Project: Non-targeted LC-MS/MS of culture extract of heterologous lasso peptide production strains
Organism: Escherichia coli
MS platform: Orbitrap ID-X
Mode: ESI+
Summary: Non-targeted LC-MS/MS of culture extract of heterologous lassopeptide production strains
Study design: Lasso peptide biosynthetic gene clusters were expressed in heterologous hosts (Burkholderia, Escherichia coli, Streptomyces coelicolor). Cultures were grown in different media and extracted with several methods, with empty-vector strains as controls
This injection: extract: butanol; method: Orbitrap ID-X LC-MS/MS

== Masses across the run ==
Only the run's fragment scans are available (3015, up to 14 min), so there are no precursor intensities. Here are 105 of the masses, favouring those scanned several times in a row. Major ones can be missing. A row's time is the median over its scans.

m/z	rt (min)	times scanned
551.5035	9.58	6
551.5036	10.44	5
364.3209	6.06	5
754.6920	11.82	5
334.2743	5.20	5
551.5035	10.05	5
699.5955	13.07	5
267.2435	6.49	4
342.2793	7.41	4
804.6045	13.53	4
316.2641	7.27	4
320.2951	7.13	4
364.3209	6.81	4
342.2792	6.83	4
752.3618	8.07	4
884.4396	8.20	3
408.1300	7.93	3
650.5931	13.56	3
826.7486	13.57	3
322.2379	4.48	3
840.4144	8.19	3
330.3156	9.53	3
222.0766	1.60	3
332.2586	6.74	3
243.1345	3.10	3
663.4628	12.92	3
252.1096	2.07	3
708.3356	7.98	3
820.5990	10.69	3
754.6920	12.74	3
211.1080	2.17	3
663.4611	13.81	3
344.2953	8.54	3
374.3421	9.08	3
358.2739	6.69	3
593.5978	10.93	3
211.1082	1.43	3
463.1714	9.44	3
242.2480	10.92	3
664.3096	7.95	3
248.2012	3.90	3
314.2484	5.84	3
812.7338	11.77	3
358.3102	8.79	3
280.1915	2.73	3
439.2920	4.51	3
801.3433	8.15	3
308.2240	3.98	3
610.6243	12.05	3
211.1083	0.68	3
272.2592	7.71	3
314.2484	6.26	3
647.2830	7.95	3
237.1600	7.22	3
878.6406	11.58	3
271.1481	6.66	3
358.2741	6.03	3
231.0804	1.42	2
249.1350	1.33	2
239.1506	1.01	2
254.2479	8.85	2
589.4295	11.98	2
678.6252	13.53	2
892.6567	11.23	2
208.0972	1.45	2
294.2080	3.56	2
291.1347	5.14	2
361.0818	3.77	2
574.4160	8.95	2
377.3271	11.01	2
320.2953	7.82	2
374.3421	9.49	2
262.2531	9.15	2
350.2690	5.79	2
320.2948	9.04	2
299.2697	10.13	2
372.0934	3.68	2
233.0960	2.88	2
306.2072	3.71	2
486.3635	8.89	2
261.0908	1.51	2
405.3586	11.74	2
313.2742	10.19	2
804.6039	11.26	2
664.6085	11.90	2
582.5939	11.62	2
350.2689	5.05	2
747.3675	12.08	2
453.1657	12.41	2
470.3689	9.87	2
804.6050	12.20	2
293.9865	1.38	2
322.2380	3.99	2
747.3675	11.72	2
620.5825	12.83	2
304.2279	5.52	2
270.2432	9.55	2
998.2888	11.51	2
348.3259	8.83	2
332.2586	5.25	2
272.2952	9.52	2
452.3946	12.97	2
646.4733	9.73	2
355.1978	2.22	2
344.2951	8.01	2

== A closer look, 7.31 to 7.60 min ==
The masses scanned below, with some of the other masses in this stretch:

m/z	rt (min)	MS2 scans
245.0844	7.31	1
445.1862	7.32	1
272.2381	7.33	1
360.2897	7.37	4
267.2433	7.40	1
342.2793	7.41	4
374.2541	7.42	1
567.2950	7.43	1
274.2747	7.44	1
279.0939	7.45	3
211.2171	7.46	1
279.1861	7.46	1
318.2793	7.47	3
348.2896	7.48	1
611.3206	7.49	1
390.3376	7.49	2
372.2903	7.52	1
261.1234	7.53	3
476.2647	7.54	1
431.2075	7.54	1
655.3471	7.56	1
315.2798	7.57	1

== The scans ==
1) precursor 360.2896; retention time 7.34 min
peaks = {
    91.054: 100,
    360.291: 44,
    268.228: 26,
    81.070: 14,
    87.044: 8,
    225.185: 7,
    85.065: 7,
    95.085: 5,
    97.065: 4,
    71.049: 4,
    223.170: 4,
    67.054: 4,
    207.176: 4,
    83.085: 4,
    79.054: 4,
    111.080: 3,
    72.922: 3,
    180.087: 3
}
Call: Best ion formula, uncertain: C23H38NO2+. Estimated probability 0.64.
Fragment ions: 360.291 precursor | 225.185 C14H25O2+ (C9H13N lost) | 223.170 C14H23O2+ (C9H15N lost) | 97.065 C6H9O+ | 95.085 C7H11+ | 91.054 C7H7+ | 87.044 C4H7O2+ | 85.065 C5H9O+ | 81.070 C6H9+ | 71.049 C4H7O+ | 67.054 C5H7+

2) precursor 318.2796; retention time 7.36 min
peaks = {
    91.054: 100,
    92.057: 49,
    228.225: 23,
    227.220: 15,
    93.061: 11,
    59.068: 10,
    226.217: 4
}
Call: Ion C21H36NO+, likely [M]+ of C21H36NO; structure open. Much of the strong signal is not assigned to this ion.

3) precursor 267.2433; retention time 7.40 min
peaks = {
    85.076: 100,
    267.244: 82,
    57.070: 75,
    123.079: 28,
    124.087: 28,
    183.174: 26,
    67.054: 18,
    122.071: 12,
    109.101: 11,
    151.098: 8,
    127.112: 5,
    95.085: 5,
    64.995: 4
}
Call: Best ion formula, uncertain: C16H31N2O+. Estimated probability 0.75.
Fragment ions: 267.244 precursor | 183.174 C12H23O+ (C4H8N2 lost) | 127.112 C8H15O+ (C8H16N2 lost) | 109.101 C8H13+ (C8H18N2O lost) | 95.085 C7H11+ (C9H20N2O lost) | 85.076 C4H9N2+ (C12H22O lost) | 67.054 C5H7+ | 57.070 C4H9+
Ranked candidates for C16H30N2O [M+H]+: N-(3-cyanopropyl)dodecanamide, CCCCCCCCCCCC(=O)NCCCC#N, p=0.12 | CCCCCCCCCCCC(=O)NC(=N)C1CC1 (in silico), p=0.04 | other, p=0.84

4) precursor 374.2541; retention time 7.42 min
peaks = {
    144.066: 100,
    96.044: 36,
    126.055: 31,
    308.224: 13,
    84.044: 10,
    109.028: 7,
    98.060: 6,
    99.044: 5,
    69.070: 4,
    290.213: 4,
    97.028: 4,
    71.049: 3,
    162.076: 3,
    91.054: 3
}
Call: The ion is C19H36NO6+. Estimated probability 0.93.
Fragment ions: 144.066 C6H10NO3+ | 126.055 C6H8NO2+ | 109.028 C6H5O2+ | 99.044 C5H7O2+ | 98.060 C5H8NO+ | 96.044 C5H6NO+ | 84.044 C4H6NO+ | 69.070 C5H9+

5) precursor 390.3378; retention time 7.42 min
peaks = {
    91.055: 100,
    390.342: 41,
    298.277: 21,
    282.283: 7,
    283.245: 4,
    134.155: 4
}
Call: By mass alone: 91.055 C7H7+. Often a marker: 91.055 (benzyl or tropylium); isomers are possible. Formula candidates: C25H44NO2+, score 0.47. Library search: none.

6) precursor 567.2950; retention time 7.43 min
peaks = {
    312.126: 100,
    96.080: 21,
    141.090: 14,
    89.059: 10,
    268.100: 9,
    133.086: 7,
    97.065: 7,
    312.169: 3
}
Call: By mass alone: 133.086 C6H13O3+, 97.065 C6H9O+, 96.080 C6H10N+, 89.059 C4H9O2+. No confident formula. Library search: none.

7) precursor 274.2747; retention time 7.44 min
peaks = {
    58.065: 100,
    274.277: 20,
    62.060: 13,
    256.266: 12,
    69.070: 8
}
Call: Ion C16H36NO2+, likely [M+H]+ of C16H35NO2; structure open. Estimated probability 0.84.
Fragment ions: 274.277 precursor | 69.070 C5H9+ | 62.060 C2H8NO+ | 58.065 C3H8N+
Ranked candidates for C16H35NO2 [M+H]+: 2-hydroxy-N,N-dimethyltetradecan-1-amine oxide, CCCCCCCCCCCCC(O)C[N+](C)(C)[O-], p=0.10 | 14-hydroxy-N,N-dimethyltetradecan-1-amine oxide, C[N+](C)([O-])CCCCCCCCCCCCCCO, p=0.10 | other, p=0.80

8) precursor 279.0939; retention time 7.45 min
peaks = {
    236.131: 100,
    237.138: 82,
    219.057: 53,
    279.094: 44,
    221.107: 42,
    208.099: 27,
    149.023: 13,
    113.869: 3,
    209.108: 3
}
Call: Best ion formula, uncertain: C18H16OP+. Much of the strong signal is not assigned to this ion.

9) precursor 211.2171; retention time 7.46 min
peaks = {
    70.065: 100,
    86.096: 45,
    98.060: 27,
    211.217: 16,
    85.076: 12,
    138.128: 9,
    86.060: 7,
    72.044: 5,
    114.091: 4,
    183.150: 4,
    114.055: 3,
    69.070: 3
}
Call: The ion is C13H27N2+. Estimated probability 0.98.
Fragment ions: 211.217 precursor | 138.128 C9H16N+ (C4H11N lost) | 86.096 C5H12N+ (C8H15N lost) | 85.076 C4H9N2+ (C9H18 lost) | 70.065 C4H8N+ (C9H19N lost)

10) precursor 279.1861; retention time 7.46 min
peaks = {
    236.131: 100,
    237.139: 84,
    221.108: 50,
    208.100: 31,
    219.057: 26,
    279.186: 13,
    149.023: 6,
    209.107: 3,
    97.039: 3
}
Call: Ion C19H23N2+, likely [M+H]+ of C19H22N2; structure open. Estimated probability 0.90.
Fragment ions: 279.186 precursor | 237.139 C16H17N2+ (C3H6 lost) | 236.131 C16H16N2+• | 221.108 C15H13N2+ (C4H10 lost) | 208.100 C14H12N2+•
Ranked candidates for C19H22N2 [M+H]+: CCN(c1ccc(-c2cc3ccccc3[nH]2)cc1)C(C)C (in silico), p=0.10 | other, p=0.90

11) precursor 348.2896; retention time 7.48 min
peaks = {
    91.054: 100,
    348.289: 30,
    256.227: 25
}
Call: Ion C22H38NO2+, likely [M]+ of C22H38NO2; structure open. Estimated probability 0.87.
Fragment ions: 348.289 precursor | 256.227 C15H30NO2+ (C7H8 lost) | 91.054 C7H7+
Ranked candidates for C22H38NO2 [M]+: C[N+](C)(CCCCCCCCCCCCC(=O)O)Cc1ccccc1 (in silico), p=0.14 | other, p=0.86

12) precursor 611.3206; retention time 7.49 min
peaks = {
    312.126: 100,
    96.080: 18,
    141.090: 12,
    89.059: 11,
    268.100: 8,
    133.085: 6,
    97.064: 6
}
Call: By mass alone: 97.064 C6H9O+, 96.080 C6H10N+, 89.059 C4H9O2+. No confident formula. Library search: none.

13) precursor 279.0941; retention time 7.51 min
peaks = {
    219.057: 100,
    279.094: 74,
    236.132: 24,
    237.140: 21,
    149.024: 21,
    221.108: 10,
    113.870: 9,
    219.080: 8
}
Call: Best ion formula, uncertain: C18H16OP+. Much of the strong signal is not assigned to this ion.

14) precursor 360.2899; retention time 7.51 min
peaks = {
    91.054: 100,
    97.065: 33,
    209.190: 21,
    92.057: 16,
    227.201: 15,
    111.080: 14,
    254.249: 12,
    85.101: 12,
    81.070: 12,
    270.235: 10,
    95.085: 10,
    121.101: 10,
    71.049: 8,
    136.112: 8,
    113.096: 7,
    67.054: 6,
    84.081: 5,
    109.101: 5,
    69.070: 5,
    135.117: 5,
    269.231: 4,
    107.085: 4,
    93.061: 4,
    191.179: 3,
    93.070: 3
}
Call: Best ion formula, uncertain: C23H38NO2+. Estimated probability 0.65.
Fragment ions: 227.201 C14H27O2+ (C9H11N lost) | 209.190 C14H25O+ (C9H13NO lost) | 136.112 C9H14N+ | 135.117 C10H15+ | 121.101 C9H13+ | 113.096 C7H13O+ | 111.080 C7H11O+ | 109.101 C8H13+ | 97.065 C6H9O+ | 95.085 C7H11+ | 91.054 C7H7+ | 85.101 C6H13+ | 84.081 C5H10N+ | 81.070 C6H9+ | 71.049 C4H7O+ | 69.070 C5H9+ | 67.054 C5H7+

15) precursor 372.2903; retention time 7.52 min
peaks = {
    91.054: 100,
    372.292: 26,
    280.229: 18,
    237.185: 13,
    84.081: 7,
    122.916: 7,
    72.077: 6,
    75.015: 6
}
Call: Best ion formula, uncertain: C24H38NO2+. Estimated probability 0.76.
Fragment ions: 372.292 precursor | 237.185 C15H25O2+ (C9H13N lost) | 91.054 C7H7+ | 84.081 C5H10N+

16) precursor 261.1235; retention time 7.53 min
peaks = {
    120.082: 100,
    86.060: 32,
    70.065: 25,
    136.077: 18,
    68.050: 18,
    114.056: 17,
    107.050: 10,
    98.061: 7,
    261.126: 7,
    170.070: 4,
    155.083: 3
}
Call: cyclo(tyrosyl-prolyl), O=C1NC(Cc2ccc(O)cc2)C(=O)N2CCCC12 or a close isomer (C14H16N2O3, [M+H]+). A better scan would help confirm this. Estimated probability 0.93.
Fragment ions: 261.126 precursor | 120.082 C8H10N+ (C6H7NO3 lost) | 114.056 C5H8NO2+ (C9H9NO lost) | 107.050 C7H7O+ (C7H10N2O2 lost) | 98.061 C5H8NO+ (C9H9NO2 lost) | 86.060 C4H8NO+ (C10H9NO2 lost) | 70.065 C4H8N+ (C10H9NO3 lost) | 68.050 C4H6N+ (C10H11NO3 lost)

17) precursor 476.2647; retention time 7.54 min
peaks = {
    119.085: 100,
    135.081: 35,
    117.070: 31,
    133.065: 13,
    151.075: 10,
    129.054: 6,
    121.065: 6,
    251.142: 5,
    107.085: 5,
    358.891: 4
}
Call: Best ion formula, uncertain: C26H38NO7+. A better scan would help confirm this. Estimated probability 0.61.
Fragment ions: 251.142 C18H19O+ | 151.075 C9H11O2+ | 135.081 C9H11O+ | 133.065 C9H9O+ | 129.054 C6H9O3+ | 121.065 C8H9O+ | 119.085 C9H11+ | 117.070 C9H9+ | 107.085 C8H11+

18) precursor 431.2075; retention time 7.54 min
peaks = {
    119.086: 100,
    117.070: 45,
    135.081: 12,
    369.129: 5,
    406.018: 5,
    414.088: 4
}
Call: Best ion formula, uncertain: C24H31O7+. Estimated probability 0.63.
Fragment ions: 135.081 C9H11O+ | 119.086 C9H11+ | 117.070 C9H9+

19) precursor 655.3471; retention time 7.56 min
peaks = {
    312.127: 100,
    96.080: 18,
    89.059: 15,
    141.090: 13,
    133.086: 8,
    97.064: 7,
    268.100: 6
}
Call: By mass alone: 141.090 C8H13O2+, 133.086 C6H13O3+, 97.064 C6H9O+, 96.080 C6H10N+, 89.059 C4H9O2+. No confident formula. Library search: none.

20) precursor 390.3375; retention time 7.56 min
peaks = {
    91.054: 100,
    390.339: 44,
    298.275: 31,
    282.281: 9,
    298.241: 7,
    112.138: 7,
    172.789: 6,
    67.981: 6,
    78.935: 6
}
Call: The ion is C25H44NO2+. Estimated probability 0.98.
Fragment ions: 390.339 precursor | 91.054 C7H7+
Ranked candidates for C25H44NO2 [M]+: benzyl-bis(2-hydroxyethyl)-[(E)-tetradec-1-enyl]azanium, CCCCCCCCCCCCC=C[N+](CCO)(CCO)Cc1ccccc1, p=0.16 | C[N+](C)(CCCCCCCCCCCCCCCC(=O)O)Cc1ccccc1 (in silico), p=0.14 | other, p=0.70

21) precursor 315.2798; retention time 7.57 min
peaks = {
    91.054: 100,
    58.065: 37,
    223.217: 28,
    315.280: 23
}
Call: Ion C21H35N2+, likely [M]+ of C21H35N2; structure open. Estimated probability 0.87.
Fragment ions: 315.280 precursor | 223.217 C14H27N2+ (C7H8 lost) | 91.054 C7H7+ | 58.065 C3H8N+
Ranked candidates for C21H35N2 [M]+: C[N+](C)(CCCCCCCCCCCC#N)Cc1ccccc1 (in silico), p=0.23 | other, p=0.77

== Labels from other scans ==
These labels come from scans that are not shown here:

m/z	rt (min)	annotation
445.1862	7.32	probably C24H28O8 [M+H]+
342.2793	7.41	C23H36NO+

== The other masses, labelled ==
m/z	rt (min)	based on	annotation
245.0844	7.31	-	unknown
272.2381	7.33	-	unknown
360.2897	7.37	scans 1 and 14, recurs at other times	tentatively C23H38NO2+ (perhaps background, or a peak's tail)
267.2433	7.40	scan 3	tentatively C16H31N2O+
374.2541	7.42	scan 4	C19H36NO6+
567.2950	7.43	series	probably an ethoxylated polymer, in a series 44.026 Da apart in neutral mass
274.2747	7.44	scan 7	probably C16H35NO2 [M+H]+
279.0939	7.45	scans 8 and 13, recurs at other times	tentatively C18H16OP+ (the spectrum may be mixed) (perhaps background, or a peak's tail)
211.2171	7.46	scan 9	C13H27N2+
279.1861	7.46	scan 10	probably C19H22N2 [M+H]+
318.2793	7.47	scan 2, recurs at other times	probably C21H36NO [M]+ (the spectrum may be mixed) (perhaps background, or a peak's tail)
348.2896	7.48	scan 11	probably C22H38NO2 [M]+
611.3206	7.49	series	probably an ethoxylated polymer, in a series 44.026 Da apart in neutral mass
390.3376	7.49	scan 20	C25H44NO2+
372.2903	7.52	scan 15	tentatively C24H38NO2+
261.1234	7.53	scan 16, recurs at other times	likely cyclo(tyrosyl-prolyl) or an isomer, C14H16N2O3 [M+H]+ (perhaps background, or a peak's tail)
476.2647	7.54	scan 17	tentatively C26H38NO7+
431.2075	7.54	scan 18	tentatively C24H31O7+
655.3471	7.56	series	probably an ethoxylated polymer, in a series 44.026 Da apart in neutral mass
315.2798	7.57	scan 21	probably C21H35N2 [M]+